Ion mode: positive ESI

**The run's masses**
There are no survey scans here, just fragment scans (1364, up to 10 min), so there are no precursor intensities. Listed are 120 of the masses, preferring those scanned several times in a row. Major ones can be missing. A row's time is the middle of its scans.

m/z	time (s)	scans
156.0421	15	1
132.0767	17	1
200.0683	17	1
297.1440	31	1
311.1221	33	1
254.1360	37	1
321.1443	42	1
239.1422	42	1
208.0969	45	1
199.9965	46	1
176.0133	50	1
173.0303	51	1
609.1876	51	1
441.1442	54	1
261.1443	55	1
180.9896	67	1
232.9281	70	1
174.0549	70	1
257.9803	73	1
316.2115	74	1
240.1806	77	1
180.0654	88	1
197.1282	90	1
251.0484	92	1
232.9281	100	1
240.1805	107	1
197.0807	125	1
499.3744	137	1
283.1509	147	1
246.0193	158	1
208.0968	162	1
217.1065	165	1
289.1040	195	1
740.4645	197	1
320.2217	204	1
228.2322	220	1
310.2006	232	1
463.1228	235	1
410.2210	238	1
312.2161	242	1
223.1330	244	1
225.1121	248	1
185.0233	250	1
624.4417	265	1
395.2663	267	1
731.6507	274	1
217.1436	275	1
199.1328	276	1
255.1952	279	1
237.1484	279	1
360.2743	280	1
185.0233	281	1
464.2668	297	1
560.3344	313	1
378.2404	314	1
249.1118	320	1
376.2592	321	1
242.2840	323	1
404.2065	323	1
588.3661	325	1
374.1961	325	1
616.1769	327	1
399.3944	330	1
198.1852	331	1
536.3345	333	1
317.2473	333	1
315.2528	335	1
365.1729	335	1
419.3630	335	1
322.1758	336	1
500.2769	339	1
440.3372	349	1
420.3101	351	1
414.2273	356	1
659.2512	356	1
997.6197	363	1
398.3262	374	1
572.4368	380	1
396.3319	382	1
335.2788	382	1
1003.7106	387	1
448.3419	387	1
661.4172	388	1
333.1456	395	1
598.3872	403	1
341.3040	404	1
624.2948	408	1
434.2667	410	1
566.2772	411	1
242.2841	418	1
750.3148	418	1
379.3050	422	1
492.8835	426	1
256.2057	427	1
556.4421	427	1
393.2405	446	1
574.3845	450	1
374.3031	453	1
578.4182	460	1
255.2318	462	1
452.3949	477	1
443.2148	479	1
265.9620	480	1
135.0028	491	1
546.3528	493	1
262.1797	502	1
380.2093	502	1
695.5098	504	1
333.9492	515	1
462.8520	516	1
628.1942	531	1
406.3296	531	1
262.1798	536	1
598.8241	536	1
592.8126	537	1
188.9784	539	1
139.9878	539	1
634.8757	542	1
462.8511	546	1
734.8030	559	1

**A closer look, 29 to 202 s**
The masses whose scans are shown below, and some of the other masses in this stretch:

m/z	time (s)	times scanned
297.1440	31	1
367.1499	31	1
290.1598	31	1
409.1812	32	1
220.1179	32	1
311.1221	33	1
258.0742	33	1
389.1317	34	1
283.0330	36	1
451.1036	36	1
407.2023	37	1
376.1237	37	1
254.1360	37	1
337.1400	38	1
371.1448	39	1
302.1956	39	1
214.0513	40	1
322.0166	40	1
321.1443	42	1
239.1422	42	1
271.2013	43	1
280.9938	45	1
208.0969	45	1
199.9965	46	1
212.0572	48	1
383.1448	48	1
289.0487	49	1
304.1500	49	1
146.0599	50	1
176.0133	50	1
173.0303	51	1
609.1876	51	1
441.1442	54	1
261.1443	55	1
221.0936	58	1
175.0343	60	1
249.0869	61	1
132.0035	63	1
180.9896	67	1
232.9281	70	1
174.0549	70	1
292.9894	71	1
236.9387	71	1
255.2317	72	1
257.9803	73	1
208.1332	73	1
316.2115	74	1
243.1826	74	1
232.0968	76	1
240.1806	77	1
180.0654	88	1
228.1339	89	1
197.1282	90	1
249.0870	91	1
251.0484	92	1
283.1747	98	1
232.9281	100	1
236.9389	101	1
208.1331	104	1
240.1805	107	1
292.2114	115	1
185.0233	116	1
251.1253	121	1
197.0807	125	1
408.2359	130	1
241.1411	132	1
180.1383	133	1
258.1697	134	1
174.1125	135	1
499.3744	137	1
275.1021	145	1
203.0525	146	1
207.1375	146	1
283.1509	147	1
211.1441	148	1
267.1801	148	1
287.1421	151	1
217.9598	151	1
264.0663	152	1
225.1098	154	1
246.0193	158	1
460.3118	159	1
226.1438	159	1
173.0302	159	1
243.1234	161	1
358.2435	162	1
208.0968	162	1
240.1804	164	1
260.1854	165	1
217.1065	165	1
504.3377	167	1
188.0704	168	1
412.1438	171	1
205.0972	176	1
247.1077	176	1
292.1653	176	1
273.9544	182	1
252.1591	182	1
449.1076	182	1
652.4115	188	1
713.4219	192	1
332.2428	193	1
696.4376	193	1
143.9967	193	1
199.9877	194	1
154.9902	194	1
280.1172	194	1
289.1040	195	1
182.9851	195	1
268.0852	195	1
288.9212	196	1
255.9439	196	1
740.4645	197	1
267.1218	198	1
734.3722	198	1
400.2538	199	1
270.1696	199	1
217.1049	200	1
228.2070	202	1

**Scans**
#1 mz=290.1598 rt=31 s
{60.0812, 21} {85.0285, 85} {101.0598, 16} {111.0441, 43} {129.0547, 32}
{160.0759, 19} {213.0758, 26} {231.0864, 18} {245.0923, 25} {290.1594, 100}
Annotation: CAR 6:1;O2, C13H23NO6, [M+H]+; acylcarnitine by its class-specific fragments. Only the carbons, unsaturation and extra oxygens of the chain are known.
Annotated peaks:
  60.0812 C3H10N+
  85.0285 C4H5O2+
  101.0598 C5H9O2+
  111.0441 C6H7O2+
  129.0547 C6H9O3+
  160.0759 C10H10NO+
  213.0758 C10H13O5+
  231.0864 C10H15O6+ (loss of C3H9N)
  290.1594 C13H24NO6+ (precursor)

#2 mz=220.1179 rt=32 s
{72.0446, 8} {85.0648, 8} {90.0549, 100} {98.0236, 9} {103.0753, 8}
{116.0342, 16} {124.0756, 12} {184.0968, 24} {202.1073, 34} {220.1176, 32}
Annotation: [M+H]+, C9H17NO5, CC(C)(CO)C(O)C(=O)NCCC(=O)O, pantothenic acid [level 2].
Annotated peaks:
  72.0446 C3H6NO+
  85.0648 C5H9O+
  90.0549 C3H8NO2+
  98.0236 C4H4NO2+
  103.0753 C5H11O2+
  116.0342 C4H6NO3+
  124.0756 C7H10NO+
  184.0968 C9H14NO3+ (loss of 2 H2O)
  202.1073 C9H16NO4+ (loss of H2O)
  220.1176 C9H18NO5+ (precursor)

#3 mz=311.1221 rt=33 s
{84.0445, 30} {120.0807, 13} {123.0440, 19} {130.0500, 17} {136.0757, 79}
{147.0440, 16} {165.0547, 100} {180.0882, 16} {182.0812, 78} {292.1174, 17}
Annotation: Tentative: Glutamyltyrosine (C14H18N2O6, [M+H]+), O=C(CCC(N)C(=O)O)NC(Cc1ccc(O)cc1)C(=O)O, or a close isomer.
Annotated peaks:
  84.0445 C4H6NO+
  123.0440 C7H7O2+
  130.0500 C5H8NO3+
  136.0757 C8H10NO+
  147.0440 C9H7O2+
  165.0547 C9H9O3+
  182.0812 C9H12NO3+

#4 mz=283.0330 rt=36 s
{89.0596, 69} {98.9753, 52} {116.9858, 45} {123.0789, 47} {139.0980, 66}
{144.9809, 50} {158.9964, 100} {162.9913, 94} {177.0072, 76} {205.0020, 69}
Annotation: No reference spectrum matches. No confident formula. Small ions: 89.0596 C4H9O2+. Commonly read as 89.0596 (polyethylene glycol unit), though other structures fit.

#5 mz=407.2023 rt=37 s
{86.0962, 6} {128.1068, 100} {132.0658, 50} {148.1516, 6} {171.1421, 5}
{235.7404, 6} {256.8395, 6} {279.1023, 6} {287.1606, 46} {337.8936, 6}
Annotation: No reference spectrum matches. Formula candidates: C17H31N2O9+ 0.59. Under C17H31N2O9+: fragment formulas: 287.1606 C13H23N2O5+, 132.0658 C5H10NO3+, 128.1068 C7H14NO+, 86.0962 C5H12N+.

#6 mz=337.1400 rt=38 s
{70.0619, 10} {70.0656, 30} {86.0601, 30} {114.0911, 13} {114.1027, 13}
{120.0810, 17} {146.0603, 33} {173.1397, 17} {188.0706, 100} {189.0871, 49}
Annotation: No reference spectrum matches. No confident formula. Small ions: 173.1397 C7H17N4O+, 120.0810 C8H10N+, 114.1027 C5H12N3+, 114.0911 C6H12NO+, 86.0601 C4H8NO+, 70.0656 C4H8N+. Commonly read as 120.0810 (phenylalanine immonium), 70.0656 (proline immonium), though other structures fit.

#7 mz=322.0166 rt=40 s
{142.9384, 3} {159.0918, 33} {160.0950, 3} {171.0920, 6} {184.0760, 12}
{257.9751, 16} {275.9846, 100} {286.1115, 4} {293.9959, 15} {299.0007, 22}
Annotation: Likely inorganic or metal-containing ion.

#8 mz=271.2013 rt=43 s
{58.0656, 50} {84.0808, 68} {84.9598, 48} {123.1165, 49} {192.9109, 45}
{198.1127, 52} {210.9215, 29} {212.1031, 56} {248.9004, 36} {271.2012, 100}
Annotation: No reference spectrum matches. No confident formula. Small ions: 123.1165 C9H15+, 84.0808 C5H10N+, 58.0656 C3H8N+. Commonly read as 84.0808 (lysine or pipecolate immonium), though other structures fit.

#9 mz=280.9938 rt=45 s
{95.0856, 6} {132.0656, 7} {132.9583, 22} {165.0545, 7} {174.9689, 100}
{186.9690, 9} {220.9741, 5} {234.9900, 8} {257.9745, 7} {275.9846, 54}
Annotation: Likely inorganic or metal-containing ion.

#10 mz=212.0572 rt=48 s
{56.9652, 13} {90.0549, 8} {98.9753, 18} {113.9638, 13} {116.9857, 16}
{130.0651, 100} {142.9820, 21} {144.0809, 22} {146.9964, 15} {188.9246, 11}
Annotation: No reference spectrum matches. No confident formula. Small ions: 130.0651 C9H8N+, 90.0549 C3H8NO2+. Commonly read as 130.0651 (indole methylene), though other structures fit.

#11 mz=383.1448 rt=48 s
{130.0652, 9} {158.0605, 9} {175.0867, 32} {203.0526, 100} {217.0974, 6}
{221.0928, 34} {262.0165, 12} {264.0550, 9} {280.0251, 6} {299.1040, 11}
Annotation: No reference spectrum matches. No confident formula. Precursor loses C6H10O5 to 221.0928. Small ions: 130.0652 C9H8N+.

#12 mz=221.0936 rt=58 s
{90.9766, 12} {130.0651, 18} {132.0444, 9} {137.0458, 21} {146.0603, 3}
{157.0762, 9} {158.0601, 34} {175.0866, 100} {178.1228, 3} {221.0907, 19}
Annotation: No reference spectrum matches. No confident formula. Small ions: 157.0762 C10H9N2+, 130.0651 C9H8N+. Commonly read as 130.0651 (indole methylene), though other structures fit.

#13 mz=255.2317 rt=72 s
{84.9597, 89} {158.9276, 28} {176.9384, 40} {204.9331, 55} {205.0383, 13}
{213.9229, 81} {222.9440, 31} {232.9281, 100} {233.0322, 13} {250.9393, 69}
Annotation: Tentative composition C16H31O2+. The call may need more than this one scan. Much of the strong signal is not assigned to this ion.

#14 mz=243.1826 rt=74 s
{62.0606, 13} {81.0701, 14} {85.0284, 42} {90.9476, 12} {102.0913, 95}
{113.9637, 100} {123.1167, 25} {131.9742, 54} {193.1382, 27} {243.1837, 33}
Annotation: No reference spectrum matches. No confident formula. Small ions: 123.1167 C9H15+, 102.0913 C5H12NO+, 81.0701 C6H9+, 62.0606 C2H8NO+.

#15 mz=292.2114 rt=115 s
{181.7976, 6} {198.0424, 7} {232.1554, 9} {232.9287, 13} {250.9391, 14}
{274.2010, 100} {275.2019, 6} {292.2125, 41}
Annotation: Tentative composition C14H30NO5+.
Annotated peaks:
  232.1554 C11H22NO4+ (loss of C3H8O)
  274.2010 C14H28NO4+ (loss of H2O)
  292.2125 C14H30NO5+ (precursor)

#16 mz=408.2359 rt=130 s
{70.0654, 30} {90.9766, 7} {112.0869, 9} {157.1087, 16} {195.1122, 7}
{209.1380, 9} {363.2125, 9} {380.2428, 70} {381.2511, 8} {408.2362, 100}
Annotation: Ion formula C18H30N7O4+; adduct and structure open. A better scan would help confirm this.

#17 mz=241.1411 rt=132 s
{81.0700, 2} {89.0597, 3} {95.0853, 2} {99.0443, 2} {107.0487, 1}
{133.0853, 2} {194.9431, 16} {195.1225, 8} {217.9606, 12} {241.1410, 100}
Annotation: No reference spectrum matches. No confident formula. Small ions: 89.0597 C4H9O2+. Commonly read as 89.0597 (polyethylene glycol unit), though other structures fit.

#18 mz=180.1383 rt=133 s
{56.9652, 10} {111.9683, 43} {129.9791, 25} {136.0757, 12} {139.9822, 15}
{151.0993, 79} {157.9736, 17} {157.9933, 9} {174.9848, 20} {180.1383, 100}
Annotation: Ion formula C11H18NO+; adduct and structure open.

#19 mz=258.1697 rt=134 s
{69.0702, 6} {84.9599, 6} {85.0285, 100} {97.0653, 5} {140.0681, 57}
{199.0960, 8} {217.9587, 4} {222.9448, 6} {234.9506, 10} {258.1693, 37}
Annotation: Ion formula C13H24NO4+; adduct and structure open. A better scan would help confirm this.
Annotated peaks:
  69.0702 C5H9+
  85.0285 C4H5O2+
  97.0653 C6H9O+
  199.0960 C10H15O4+ (loss of C3H9N)
  258.1693 C13H24NO4+ (precursor)

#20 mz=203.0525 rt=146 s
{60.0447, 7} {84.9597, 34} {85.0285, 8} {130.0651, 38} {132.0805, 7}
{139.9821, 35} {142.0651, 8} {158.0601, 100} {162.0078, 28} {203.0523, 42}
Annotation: Tentative composition C6H12NaO6+. May be an in-source fragment. Much of the strong signal is not assigned to this ion.

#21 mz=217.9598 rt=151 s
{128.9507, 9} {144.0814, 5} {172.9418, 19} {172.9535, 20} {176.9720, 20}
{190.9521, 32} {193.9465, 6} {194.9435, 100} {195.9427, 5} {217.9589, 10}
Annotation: Likely inorganic or metal-containing ion.

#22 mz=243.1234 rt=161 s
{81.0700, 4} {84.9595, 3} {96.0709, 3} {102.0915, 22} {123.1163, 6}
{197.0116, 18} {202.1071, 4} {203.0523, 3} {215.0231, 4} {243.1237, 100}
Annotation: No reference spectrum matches. No confident formula. Precursor loses C6H10O5 to 81.0700. Small ions: 123.1163 C9H15+, 102.0915 C5H12NO+, 81.0700 C6H9+.

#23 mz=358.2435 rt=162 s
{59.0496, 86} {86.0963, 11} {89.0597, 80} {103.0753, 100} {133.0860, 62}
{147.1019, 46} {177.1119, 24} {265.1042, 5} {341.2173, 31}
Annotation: [M+NH4]+ of C15H32O8, probably COCCOCCOCCOCCOCCOCCOCCO.
Annotated peaks:
  59.0496 C3H7O+
  89.0597 C4H9O2+
  103.0753 C5H11O2+
  133.0860 C6H13O3+
  147.1019 C7H15O3+
  177.1119 C8H17O4+
  341.2173 C15H33O8+ (loss of NH3)
Structure candidates for C15H32O8 [M+NH4]+, most likely first:
  COCCOCCOCCOCCOCCOCCOCCO, p=79%
  something else, p=21%

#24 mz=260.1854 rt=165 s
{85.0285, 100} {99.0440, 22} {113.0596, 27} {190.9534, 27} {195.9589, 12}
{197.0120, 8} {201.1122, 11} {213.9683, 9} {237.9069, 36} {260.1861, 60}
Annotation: Tentative composition C13H26NO4+.
Annotated peaks:
  85.0285 C4H5O2+
  99.0440 C5H7O2+
  113.0596 C6H9O2+
  201.1122 C10H17O4+ (loss of C3H9N)
  260.1861 C13H26NO4+ (precursor)

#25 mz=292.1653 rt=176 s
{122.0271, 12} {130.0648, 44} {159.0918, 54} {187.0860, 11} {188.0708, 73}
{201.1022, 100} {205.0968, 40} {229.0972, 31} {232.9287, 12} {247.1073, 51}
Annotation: Ion C15H22N3O3+, likely [M+NH4]+ of C15H18N2O3; structure open. Likely class: Carboxylic acids and derivatives.
Annotated peaks:
  130.0648 C9H8N+
  159.0918 C10H11N2+
  187.0860 C11H11N2O+
  188.0708 C11H10NO2+
  201.1022 C12H13N2O+ (loss of C3H9NO2)
  205.0968 C11H13N2O2+ (loss of C4H9NO)
  229.0972 C13H13N2O2+
  247.1073 C13H15N2O3+ (loss of C2H7N)
Structure candidates for C15H18N2O3 [M+NH4]+, most likely first:
  3-(1H-indol-3-yl)-2-(2-methylpropanamido)propanoic acid, CC(C)C(=O)NC(Cc1c[nH]c2ccccc12)C(=O)O, p=13%
  ethyl (2S)-2-acetamido-3-(1H-indol-3-yl)propanoate, CCOC(=O)C(Cc1c[nH]c2ccccc12)NC(C)=O, p=7%
  C4:0 N-Acyl Tryptophan, CCCC(=O)NC(Cc1c[nH]c2ccccc12)C(=O)O (in silico), p=6%
  something else, p=74%

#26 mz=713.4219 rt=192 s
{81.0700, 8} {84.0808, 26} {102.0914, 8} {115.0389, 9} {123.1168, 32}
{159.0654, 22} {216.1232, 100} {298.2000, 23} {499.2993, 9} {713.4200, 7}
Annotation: Tentative composition C36H61N2O12+.
Annotated peaks:
  81.0700 C6H9+
  84.0808 C5H10N+
  102.0914 C5H12NO+
  115.0389 C5H7O3+
  123.1168 C9H15+
  159.0654 C7H11O4+
  216.1232 C10H18NO4+
  713.4200 C36H61N2O12+ (precursor)

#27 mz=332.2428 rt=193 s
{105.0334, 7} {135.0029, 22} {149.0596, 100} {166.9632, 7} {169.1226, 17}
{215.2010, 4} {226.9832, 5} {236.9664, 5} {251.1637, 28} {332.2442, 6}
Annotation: Ion formula C17H34NO5+; adduct and structure open. A better scan would help confirm this.
Annotated peaks:
  105.0334 C7H5O+
  149.0596 C9H9O2+
  169.1226 C10H17O2+
  215.2010 C13H27O2+
  251.1637 C15H23O3+
  332.2442 C17H34NO5+ (precursor)

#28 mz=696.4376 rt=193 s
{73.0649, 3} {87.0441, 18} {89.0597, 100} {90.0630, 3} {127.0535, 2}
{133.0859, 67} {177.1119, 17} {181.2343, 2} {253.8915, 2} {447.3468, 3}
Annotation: [M+NH4]+ of C30H62O16, probably HO-PEG15-OH, OCCOCCOCCOCCOCCOCCOCCOCCOCCOCCOCCOCCOCCOCCOCCO. Likely class: Organooxygen compounds.
Annotated peaks:
  87.0441 C4H7O2+
  89.0597 C4H9O2+
  133.0859 C6H13O3+
  177.1119 C8H17O4+
Structure candidates for C30H62O16 [M+NH4]+, most likely first:
  HO-PEG15-OH, OCCOCCOCCOCCOCCOCCOCCOCCOCCOCCOCCOCCOCCOCCOCCO, p=89%
  something else, p=11%

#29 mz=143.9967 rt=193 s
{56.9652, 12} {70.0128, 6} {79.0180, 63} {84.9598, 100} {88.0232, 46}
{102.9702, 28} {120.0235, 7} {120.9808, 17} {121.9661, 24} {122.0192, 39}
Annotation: Likely inorganic or metal-containing ion. A better scan would help confirm this.

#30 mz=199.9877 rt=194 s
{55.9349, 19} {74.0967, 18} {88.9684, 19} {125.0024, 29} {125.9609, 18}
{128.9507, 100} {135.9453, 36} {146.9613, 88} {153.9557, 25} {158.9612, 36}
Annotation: Likely inorganic or metal-containing ion.

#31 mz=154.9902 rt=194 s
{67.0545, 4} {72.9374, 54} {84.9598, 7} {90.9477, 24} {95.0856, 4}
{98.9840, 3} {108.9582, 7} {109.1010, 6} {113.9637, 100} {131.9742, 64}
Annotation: Likely inorganic or metal-containing ion.

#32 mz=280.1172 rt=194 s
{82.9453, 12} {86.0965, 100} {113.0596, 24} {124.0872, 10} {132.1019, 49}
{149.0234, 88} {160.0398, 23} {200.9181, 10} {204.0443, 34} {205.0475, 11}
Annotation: [M+H]+ of C14H17NO5; a weak lead is 2-[[(1S)-1-carboxy-3-methylbutyl]carbamoyl]benzoic acid, CC(C)CC(NC(=O)c1ccccc1C(=O)O)C(=O)O or something close to it.
Annotated peaks:
  86.0965 C5H12N+
  113.0596 C6H9O2+
  132.1019 C6H14NO2+
  149.0234 C8H5O3+
  160.0398 C9H6NO2+

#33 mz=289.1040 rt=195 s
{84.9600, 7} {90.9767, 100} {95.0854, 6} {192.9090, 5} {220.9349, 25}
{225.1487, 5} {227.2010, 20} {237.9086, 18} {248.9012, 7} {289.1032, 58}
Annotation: Ion formula C14H18NaO5+; adduct and structure open. Another ion of the same compound would help confirm this. Much of the strong signal is not assigned to this ion.

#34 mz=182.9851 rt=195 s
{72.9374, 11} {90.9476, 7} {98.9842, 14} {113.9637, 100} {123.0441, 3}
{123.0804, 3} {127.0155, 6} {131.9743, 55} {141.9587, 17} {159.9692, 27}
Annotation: Likely inorganic or metal-containing ion.

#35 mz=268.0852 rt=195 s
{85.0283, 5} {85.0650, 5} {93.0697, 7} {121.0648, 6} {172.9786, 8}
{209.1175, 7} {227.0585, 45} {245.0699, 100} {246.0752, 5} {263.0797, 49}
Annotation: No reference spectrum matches. No confident formula. Small ions: 121.0648 C8H9O+, 93.0697 C7H9+, 85.0283 C4H5O2+.

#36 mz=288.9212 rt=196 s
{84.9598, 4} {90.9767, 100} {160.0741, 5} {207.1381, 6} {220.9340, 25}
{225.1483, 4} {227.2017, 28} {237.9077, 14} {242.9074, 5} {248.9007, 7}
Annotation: Likely inorganic or metal-containing ion.

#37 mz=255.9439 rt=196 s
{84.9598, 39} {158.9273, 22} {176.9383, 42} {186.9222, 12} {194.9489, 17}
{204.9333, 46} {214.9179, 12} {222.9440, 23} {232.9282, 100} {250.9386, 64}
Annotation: Likely inorganic or metal-containing ion.

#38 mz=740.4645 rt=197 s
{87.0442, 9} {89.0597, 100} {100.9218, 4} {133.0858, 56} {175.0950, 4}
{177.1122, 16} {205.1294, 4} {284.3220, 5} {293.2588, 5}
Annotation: [M+NH4]+ of C32H66O17, probably HO-PEG16-OH, OCCOCCOCCOCCOCCOCCOCCOCCOCCOCCOCCOCCOCCOCCOCCOCCO. Likely class: Organooxygen compounds.
Annotated peaks:
  87.0442 C4H7O2+
  89.0597 C4H9O2+
  133.0858 C6H13O3+
  177.1122 C8H17O4+
Structure candidates for C32H66O17 [M+NH4]+, most likely first:
  HO-PEG16-OH, OCCOCCOCCOCCOCCOCCOCCOCCOCCOCCOCCOCCOCCOCCOCCOCCO, p=82%
  something else, p=18%

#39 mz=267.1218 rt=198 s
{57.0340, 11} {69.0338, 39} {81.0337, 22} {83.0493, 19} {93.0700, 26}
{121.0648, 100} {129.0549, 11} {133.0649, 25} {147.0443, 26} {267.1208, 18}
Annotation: Tentative composition C14H19O5+. A better scan would help confirm this.
Annotated peaks:
  57.0340 C3H5O+
  69.0338 C4H5O+
  81.0337 C5H5O+
  83.0493 C5H7O+
  93.0700 C7H9+
  121.0648 C8H9O+
  129.0549 C6H9O3+
  133.0649 C9H9O+
  147.0443 C9H7O2+
  267.1208 C14H19O5+ (precursor)

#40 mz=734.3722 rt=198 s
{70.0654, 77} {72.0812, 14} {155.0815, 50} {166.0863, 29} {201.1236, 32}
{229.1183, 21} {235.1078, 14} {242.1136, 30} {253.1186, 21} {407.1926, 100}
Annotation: Ion C34H52N7O11+, likely [M+H]+ of C34H51N7O11; structure open. Likely class: Carboxylic acids and derivatives.
Annotated peaks:
  70.0654 C4H8N+
  72.0812 C4H10N+
  155.0815 C7H11N2O2+
  166.0863 C9H12NO2+
  201.1236 C9H17N2O3+
  229.1183 C10H17N2O4+
  235.1078 C12H15N2O3+
  242.1136 C10H16N3O4+
  253.1186 C12H17N2O4+
Structure candidates for C34H51N7O11 [M+H]+, most likely first:
  CC(C)CC(NC(=O)C(N)CC(=O)O)C(=O)NC(C(=O)N1CCCC1C(=O)NCC(=O)NC(CO)C(=O)NC(Cc1ccccc1)C(=O)O)C(C)C (in silico), p=7%
  CCC(C)C(NC(=O)C(N)CC(=O)O)C(=O)NC(C(=O)N1CCCC1C(=O)NCC(=O)NC(CO)C(=O)NC(Cc1ccccc1)C(=O)O)C(C)C (in silico), p=3%
  something else, p=90%

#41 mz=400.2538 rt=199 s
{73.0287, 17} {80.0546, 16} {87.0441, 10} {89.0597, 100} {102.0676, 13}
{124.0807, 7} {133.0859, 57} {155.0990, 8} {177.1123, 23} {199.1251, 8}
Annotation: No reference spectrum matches. Formula candidates: C17H38NO9+ 0.28. Small ions: 133.0859 C6H13O3+, 89.0597 C4H9O2+, 87.0441 C4H7O2+, 73.0287 C3H5O2+. Commonly read as 133.0859 (polyethylene glycol unit), 89.0597 (polyethylene glycol unit), though other structures fit.

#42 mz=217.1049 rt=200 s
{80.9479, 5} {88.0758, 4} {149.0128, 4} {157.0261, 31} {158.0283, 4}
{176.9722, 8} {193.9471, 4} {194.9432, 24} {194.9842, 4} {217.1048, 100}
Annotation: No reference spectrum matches. No confident formula. Small ions: 88.0758 C4H10NO+.

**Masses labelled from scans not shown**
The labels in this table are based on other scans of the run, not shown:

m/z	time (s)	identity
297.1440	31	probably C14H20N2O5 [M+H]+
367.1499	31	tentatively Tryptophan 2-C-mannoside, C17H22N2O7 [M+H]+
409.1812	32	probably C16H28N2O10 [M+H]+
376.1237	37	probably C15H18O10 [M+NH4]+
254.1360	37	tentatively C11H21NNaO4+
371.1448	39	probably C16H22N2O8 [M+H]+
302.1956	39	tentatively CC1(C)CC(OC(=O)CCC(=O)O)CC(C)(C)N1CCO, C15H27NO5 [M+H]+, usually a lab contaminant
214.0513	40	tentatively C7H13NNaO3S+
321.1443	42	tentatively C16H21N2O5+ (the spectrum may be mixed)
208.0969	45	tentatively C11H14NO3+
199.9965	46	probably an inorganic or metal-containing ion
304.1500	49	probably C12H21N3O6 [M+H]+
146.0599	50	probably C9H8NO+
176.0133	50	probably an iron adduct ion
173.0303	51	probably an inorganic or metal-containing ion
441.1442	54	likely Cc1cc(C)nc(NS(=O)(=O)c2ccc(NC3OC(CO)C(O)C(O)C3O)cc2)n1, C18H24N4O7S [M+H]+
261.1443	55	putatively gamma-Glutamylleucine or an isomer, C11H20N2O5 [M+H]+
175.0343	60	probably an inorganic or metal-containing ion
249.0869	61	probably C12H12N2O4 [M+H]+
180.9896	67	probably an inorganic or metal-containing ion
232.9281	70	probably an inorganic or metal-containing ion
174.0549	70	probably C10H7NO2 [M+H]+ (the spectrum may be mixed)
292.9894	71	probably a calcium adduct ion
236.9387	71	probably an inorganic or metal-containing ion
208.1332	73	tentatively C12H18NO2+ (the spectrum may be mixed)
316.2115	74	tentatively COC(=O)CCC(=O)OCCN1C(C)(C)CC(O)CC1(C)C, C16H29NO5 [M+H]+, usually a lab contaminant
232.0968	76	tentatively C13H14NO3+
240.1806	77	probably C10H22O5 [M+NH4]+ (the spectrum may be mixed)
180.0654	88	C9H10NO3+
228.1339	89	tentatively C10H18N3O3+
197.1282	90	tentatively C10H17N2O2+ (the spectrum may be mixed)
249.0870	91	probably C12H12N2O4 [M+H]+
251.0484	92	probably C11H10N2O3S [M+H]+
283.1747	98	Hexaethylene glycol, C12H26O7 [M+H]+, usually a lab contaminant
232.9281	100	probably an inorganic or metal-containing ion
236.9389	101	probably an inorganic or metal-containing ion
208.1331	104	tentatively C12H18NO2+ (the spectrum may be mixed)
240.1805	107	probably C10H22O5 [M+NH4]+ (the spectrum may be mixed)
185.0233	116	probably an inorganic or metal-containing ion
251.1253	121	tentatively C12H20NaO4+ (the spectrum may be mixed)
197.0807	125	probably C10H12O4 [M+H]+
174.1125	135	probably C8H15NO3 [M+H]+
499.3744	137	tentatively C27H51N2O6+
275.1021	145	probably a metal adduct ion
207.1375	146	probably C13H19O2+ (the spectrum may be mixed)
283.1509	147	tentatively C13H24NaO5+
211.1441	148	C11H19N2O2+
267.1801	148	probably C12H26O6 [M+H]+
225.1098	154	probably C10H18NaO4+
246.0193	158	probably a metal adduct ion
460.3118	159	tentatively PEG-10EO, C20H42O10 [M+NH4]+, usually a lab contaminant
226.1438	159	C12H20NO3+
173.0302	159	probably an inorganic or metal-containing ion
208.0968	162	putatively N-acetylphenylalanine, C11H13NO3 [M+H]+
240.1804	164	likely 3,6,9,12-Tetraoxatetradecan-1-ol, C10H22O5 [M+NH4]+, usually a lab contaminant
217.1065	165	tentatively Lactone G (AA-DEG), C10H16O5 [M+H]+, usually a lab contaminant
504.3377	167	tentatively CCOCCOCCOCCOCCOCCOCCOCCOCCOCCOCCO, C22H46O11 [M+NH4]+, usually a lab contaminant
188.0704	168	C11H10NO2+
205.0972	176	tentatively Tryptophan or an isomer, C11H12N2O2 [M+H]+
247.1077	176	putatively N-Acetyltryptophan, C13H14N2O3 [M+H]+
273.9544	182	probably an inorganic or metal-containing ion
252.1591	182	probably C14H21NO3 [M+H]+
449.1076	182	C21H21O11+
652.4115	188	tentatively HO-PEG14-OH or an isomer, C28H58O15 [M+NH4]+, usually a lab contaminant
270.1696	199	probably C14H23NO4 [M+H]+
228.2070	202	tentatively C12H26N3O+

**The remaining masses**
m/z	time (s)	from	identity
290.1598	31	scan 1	CAR 6:1;O2, C13H23NO6 [M+H]+
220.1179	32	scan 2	putatively pantothenic acid, C9H17NO5 [M+H]+
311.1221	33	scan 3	tentatively Glutamyltyrosine or an isomer, C14H18N2O6 [M+H]+
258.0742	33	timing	probably [M+K]+ of the molecule that gives 220.1179 (putatively pantothenic acid)
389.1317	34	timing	probably [M+Na]+ of the molecule that gives 367.1499 (tentatively Tryptophan 2-C-mannoside)
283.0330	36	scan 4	unassigned
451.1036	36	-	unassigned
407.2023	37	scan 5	unassigned
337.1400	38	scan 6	unassigned
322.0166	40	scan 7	probably an inorganic or metal-containing ion
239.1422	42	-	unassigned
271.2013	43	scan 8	unassigned
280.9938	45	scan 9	probably an inorganic or metal-containing ion
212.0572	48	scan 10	unassigned
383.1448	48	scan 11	unassigned
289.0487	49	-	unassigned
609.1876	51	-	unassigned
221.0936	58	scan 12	unassigned
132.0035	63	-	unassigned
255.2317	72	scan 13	tentatively C16H31O2+ (the spectrum may be mixed)
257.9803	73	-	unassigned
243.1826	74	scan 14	unassigned
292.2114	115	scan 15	tentatively C14H30NO5+
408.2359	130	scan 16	probably C18H30N7O4+
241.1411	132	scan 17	unassigned
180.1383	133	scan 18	probably C11H18NO+
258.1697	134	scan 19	probably C13H24NO4+
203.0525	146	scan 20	tentatively C6H12NaO6+ (the spectrum may be mixed)
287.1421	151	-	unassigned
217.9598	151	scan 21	probably an inorganic or metal-containing ion
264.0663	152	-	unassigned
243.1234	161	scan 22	unassigned
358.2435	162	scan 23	likely COCCOCCOCCOCCOCCOCCOCCO, C15H32O8 [M+NH4]+, usually a lab contaminant
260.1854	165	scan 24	tentatively C13H26NO4+
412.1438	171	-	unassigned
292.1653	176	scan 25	probably C15H18N2O3 [M+NH4]+
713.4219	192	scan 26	tentatively C36H61N2O12+
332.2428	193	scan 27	probably C17H34NO5+
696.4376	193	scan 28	likely HO-PEG15-OH, C30H62O16 [M+NH4]+, usually a lab contaminant
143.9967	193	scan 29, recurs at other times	probably an inorganic or metal-containing ion (perhaps background, or a peak's tail)
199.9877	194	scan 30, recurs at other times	probably an inorganic or metal-containing ion (perhaps background, or a peak's tail)
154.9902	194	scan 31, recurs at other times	probably an inorganic or metal-containing ion (perhaps background, or a peak's tail)
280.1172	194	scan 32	tentatively 2-[[(1S)-1-carboxy-3-methylbutyl]carbamoyl]benzoic acid or an isomer, C14H17NO5 [M+H]+
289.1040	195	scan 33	probably C14H18NaO5+ (the spectrum may be mixed)
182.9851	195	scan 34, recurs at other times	probably an inorganic or metal-containing ion (perhaps background, or a peak's tail)
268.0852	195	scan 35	unassigned
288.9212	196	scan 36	probably an inorganic or metal-containing ion
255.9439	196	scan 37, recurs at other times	probably an inorganic or metal-containing ion (perhaps background, or a peak's tail)
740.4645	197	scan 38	likely HO-PEG16-OH, C32H66O17 [M+NH4]+, usually a lab contaminant
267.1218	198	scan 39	tentatively C14H19O5+
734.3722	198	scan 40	probably C34H51N7O11 [M+H]+
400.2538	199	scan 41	unassigned
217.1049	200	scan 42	unassigned

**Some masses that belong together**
- At 31 s, 2 masses probably come from one molecule, tentatively Tryptophan 2-C-mannoside (C17H22N2O7): 367.1499 [M+H]+ and 389.1317 [M+Na]+.
- At 32 s, 2 masses probably come from one molecule, putatively pantothenic acid (C9H17NO5): 220.1179 [M+H]+ and 258.0742 [M+K]+.